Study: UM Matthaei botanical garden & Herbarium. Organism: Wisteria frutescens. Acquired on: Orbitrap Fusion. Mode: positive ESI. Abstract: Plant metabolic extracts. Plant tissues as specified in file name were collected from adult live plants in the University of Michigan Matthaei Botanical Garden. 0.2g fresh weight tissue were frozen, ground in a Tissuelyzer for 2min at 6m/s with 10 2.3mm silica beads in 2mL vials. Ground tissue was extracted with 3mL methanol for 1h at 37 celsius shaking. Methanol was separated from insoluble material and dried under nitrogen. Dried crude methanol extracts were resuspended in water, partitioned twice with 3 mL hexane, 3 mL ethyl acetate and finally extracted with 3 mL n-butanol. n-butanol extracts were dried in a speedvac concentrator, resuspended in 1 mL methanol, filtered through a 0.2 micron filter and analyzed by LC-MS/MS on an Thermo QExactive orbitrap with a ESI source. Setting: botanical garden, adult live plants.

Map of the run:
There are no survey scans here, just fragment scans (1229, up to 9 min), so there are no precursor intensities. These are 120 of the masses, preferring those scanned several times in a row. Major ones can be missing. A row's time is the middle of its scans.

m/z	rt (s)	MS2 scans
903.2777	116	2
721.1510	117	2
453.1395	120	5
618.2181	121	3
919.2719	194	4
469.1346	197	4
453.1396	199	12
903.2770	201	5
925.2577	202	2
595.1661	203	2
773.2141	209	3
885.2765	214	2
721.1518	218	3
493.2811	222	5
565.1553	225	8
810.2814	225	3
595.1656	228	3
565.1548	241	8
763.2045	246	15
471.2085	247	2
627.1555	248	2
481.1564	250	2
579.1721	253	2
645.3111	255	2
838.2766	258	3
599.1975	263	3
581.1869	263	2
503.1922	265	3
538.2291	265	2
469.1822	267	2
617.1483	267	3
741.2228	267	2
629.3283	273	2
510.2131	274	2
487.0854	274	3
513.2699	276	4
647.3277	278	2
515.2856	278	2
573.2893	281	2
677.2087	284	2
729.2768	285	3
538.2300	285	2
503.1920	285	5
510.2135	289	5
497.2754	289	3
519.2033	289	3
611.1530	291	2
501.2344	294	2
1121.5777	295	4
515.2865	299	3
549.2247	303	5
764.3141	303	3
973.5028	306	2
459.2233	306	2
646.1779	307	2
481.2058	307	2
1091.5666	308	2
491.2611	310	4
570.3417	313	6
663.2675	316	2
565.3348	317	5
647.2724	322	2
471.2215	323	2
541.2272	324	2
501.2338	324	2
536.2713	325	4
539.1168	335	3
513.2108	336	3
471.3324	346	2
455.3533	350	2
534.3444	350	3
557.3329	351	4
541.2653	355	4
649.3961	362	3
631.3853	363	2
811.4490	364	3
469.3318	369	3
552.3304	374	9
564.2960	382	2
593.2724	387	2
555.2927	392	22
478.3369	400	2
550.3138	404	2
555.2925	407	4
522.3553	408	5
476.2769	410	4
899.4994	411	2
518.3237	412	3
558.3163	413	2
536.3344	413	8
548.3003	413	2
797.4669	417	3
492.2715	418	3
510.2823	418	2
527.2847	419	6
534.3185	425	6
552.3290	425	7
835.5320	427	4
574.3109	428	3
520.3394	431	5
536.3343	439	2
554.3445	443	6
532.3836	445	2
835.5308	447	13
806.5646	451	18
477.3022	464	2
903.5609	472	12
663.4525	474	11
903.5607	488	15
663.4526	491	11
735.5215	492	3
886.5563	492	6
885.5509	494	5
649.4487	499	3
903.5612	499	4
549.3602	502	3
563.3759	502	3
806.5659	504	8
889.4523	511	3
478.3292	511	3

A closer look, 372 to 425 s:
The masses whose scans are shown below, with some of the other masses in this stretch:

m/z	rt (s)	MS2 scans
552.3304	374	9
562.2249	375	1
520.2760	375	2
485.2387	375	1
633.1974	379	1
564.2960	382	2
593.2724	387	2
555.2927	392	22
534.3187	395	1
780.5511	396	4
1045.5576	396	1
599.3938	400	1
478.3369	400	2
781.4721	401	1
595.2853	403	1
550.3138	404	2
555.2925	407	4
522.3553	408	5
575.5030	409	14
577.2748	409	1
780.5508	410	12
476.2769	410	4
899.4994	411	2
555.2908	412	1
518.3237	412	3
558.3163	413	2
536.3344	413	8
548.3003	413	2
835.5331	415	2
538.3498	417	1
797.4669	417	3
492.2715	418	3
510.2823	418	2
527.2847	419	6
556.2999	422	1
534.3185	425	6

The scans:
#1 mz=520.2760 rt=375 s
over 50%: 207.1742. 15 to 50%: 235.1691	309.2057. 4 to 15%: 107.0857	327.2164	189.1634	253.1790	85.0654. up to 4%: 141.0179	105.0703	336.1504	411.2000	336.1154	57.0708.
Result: Likely formula C24H38O11 ([M+NH4]+, ion C24H42NO11+). (p = 0.98)

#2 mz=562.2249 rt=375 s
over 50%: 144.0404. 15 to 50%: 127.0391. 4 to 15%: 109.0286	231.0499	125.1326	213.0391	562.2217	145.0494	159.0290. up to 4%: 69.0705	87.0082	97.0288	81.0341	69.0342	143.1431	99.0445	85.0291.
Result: Ion formula C26H37NNaO11+; adduct and structure open. Another ion of the same compound would help confirm this. (p = 0.96)

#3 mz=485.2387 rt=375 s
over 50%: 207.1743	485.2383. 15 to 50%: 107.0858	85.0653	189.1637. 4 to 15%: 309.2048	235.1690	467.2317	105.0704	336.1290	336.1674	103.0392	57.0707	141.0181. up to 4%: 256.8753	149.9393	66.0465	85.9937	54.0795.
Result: Comes out with scan 1, and the two masses fit one molecule, C24H38O11, as [M+NH4]+ there and [M+H-H2O]+ here. The ion is then C24H37O10+.

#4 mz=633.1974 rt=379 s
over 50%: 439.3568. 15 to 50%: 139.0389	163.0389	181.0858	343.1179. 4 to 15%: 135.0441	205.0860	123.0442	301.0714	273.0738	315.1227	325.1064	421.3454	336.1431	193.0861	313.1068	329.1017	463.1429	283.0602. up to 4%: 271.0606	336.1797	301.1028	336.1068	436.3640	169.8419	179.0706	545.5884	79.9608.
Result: Likely formula C34H32O12 ([M+H]+, ion C34H33O12+). A better scan would help confirm this. (p = 0.88)

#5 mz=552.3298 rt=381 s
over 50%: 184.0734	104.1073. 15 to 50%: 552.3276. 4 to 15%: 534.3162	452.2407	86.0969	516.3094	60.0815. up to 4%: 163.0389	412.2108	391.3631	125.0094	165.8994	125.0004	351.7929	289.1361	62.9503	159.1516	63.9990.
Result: Tentatively the lipid LPC 18:2;O2 (C26H50NO9P, [M+H]+). (p = 0.90)

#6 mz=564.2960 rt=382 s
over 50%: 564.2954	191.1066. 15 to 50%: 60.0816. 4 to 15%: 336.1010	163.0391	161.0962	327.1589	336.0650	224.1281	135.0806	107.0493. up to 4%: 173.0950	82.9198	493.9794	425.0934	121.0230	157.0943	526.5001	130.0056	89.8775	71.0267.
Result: Low-mass fragments fit 60.0816 C3H10N+. Ranked ion formulas (unconfirmed): C33H42NO7+, score 0.23. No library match.

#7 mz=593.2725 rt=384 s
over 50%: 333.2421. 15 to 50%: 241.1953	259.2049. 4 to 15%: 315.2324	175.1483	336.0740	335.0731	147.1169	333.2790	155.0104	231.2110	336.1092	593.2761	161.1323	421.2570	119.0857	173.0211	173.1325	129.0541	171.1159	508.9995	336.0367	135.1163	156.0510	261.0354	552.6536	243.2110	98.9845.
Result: Probably LPI 18:4, C27H45O12P, as [M+H]+. (p = 0.80)

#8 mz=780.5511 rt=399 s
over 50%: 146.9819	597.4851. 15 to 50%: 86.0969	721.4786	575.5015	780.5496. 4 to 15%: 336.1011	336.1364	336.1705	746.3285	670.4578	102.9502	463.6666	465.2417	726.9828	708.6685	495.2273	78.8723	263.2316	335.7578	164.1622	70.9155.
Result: Precursor loses C3H9N to 721.4786. Likely formula C42H80NO8P ([M+Na]+, ion C42H80NNaO8P+). (p = 0.79)

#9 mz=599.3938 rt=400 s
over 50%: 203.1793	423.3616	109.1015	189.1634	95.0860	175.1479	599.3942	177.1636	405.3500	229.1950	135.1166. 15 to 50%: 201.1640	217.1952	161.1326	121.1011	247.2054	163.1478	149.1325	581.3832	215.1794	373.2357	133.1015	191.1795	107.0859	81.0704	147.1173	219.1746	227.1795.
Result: Ion formula C36H55O7+; adduct and structure open. (p = 1.00)

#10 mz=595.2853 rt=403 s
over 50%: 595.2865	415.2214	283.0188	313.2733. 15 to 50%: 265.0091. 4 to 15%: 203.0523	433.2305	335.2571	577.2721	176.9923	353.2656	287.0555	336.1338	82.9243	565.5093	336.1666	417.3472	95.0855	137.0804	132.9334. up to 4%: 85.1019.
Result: Precursor loses H2O to 577.2721, C6H10O5 to 433.2305, C6H12O6 to 415.2214. Probably LPI 16:0, C25H49O12P, as [M+Na]+. (p = 0.82)

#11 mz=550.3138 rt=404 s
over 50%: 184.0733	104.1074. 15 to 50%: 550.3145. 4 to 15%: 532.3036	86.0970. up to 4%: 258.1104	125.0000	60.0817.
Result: Ion formula C26H49NO9P+; adduct and structure open. (p = 0.93) Class: Glycerophospholipids.

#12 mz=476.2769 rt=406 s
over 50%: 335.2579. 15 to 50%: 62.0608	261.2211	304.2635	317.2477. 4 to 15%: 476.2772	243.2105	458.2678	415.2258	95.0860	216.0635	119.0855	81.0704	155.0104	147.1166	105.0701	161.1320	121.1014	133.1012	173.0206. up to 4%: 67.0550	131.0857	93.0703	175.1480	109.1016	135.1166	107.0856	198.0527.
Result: LPE 18:3, C23H42NO7P, [M+H]+; lysophosphatidylethanolamine by its class-specific fragments. Double-bond position and branching are not determined.

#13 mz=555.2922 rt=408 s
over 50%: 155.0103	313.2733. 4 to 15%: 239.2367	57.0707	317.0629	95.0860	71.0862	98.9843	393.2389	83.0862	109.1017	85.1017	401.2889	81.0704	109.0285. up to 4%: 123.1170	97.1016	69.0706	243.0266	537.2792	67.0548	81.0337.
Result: Tentatively the lipid LPI 16:0 (C25H49O12P, [M+H-H2O]+). (p = 0.68)

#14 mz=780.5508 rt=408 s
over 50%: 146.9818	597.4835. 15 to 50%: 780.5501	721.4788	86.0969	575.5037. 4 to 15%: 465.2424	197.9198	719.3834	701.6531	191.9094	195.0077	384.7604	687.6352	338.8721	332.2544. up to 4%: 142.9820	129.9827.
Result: Precursor loses C3H9N to 721.4788. Likely formula C42H80NO8P ([M+Na]+, ion C42H80NNaO8P+). (p = 0.81) Class: Glycerophospholipids.

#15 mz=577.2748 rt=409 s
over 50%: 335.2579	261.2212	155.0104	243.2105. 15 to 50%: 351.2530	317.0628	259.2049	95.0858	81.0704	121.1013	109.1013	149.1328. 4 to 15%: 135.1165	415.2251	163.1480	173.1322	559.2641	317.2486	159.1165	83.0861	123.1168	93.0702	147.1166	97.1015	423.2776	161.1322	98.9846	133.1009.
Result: Precursor loses H2O to 559.2641, C6H10O5 to 415.2251. Ion formula probably C25H47NaO11P+. Another ion of the same compound would help confirm this. (p = 0.88)

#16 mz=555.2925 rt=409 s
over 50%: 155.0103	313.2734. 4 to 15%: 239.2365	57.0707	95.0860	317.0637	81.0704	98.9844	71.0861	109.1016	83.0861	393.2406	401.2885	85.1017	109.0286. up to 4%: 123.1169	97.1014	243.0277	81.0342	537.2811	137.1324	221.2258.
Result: Tentatively the lipid LPI 16:0 (C25H49O12P, [M+H-H2O]+). (p = 0.68)

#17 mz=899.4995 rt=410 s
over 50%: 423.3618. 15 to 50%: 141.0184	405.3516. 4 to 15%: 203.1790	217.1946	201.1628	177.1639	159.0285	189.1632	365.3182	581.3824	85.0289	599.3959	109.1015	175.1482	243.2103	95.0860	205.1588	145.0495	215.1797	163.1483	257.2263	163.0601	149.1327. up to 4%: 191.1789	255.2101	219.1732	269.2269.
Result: Likely formula C46H74O17 ([M+H]+, ion C46H75O17+). (p = 0.85)

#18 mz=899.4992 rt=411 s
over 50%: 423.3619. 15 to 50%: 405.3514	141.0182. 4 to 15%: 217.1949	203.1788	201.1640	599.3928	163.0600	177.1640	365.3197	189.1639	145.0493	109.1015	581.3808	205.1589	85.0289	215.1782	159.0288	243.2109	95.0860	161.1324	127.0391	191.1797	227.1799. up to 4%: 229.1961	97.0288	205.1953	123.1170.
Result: Likely formula C46H74O17 ([M+H]+, ion C46H75O17+). (p = 0.85)

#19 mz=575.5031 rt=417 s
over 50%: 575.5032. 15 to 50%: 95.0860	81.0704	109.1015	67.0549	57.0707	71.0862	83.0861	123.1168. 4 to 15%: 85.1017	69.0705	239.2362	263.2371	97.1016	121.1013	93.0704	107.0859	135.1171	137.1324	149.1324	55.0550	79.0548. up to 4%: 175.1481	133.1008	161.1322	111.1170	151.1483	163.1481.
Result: Ion formula C37H67O4+; adduct and structure open. (p = 1.00)

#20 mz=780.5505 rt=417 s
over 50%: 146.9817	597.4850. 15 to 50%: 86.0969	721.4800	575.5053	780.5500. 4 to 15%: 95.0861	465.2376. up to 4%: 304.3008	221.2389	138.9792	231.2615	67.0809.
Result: Likely formula C42H80NO8P ([M+Na]+, ion C42H80NNaO8P+). (p = 0.97) Class: Glycerophospholipids.

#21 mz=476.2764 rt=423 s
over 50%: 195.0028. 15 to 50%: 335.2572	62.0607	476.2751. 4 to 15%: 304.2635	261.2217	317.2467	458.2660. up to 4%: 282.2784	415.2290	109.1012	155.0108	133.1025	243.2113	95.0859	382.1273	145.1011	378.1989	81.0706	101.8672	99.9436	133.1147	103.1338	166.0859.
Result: [M+H]+ of LPE 18:3, C23H42NO7P (rule-based lipid annotation). The chain is known only by its carbons and double bonds.

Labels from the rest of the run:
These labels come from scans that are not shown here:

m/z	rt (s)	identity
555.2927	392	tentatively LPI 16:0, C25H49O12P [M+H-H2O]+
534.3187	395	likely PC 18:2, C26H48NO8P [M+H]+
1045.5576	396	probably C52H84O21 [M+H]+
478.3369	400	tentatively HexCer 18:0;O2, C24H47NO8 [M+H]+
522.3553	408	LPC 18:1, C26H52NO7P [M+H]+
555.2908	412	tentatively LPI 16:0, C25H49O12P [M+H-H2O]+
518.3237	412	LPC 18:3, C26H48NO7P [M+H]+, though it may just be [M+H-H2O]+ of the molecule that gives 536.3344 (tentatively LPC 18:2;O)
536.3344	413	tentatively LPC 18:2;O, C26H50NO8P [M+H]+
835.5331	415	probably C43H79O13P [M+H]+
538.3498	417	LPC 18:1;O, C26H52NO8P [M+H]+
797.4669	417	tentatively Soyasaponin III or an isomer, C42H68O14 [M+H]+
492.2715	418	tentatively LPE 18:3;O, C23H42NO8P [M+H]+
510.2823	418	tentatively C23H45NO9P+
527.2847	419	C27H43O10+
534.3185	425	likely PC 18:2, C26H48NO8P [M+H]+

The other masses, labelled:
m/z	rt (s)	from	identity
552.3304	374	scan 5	tentatively LPC 18:2;O2, C26H50NO9P [M+H]+
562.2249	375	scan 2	probably C26H37NNaO11+
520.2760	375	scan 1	probably C24H38O11 [M+NH4]+
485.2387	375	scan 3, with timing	probably [M+H-H2O]+ of the molecule that gives 520.2760 (C24H38O11)
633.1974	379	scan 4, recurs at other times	probably C34H32O12 [M+H]+ (perhaps background, or a peak's tail)
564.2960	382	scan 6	unknown
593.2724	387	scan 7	likely LPI 18:4, C27H45O12P [M+H]+
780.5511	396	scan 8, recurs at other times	probably C42H80NO8P [M+Na]+ (perhaps background, or a peak's tail)
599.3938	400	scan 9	C36H55O7+
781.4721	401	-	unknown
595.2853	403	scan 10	likely LPI 16:0, C25H49O12P [M+Na]+
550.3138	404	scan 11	C26H49NO9P+
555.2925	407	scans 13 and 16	tentatively LPI 16:0, C25H49O12P [M+H-H2O]+
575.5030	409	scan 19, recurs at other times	C37H67O4+ (perhaps background, or a peak's tail)
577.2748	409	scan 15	tentatively C25H47NaO11P+
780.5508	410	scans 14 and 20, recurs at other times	probably C42H80NO8P [M+Na]+ (perhaps background, or a peak's tail)
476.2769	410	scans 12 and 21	LPE 18:3, C23H42NO7P [M+H]+
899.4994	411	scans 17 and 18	probably C46H74O17 [M+H]+
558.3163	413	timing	probably [M+Na]+ of the molecule that gives 536.3344 (tentatively LPC 18:2;O)
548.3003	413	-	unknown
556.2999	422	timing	probably [M+Na]+ of the molecule that gives 534.3185 (likely PC 18:2)

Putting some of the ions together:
- At 375 s, 2 masses probably come from one molecule, C24H38O11: 520.2760 [M+NH4]+ and 485.2387 [M+H-H2O]+.
- At 413 s, 2 masses probably come from one molecule, tentatively LPC 18:2;O (C26H50NO8P): 536.3344 [M+H]+ and 558.3163 [M+Na]+.
- At 425 s, 2 masses probably come from one molecule, likely PC 18:2 (C26H48NO8P): 534.3185 [M+H]+ and 556.2999 [M+Na]+.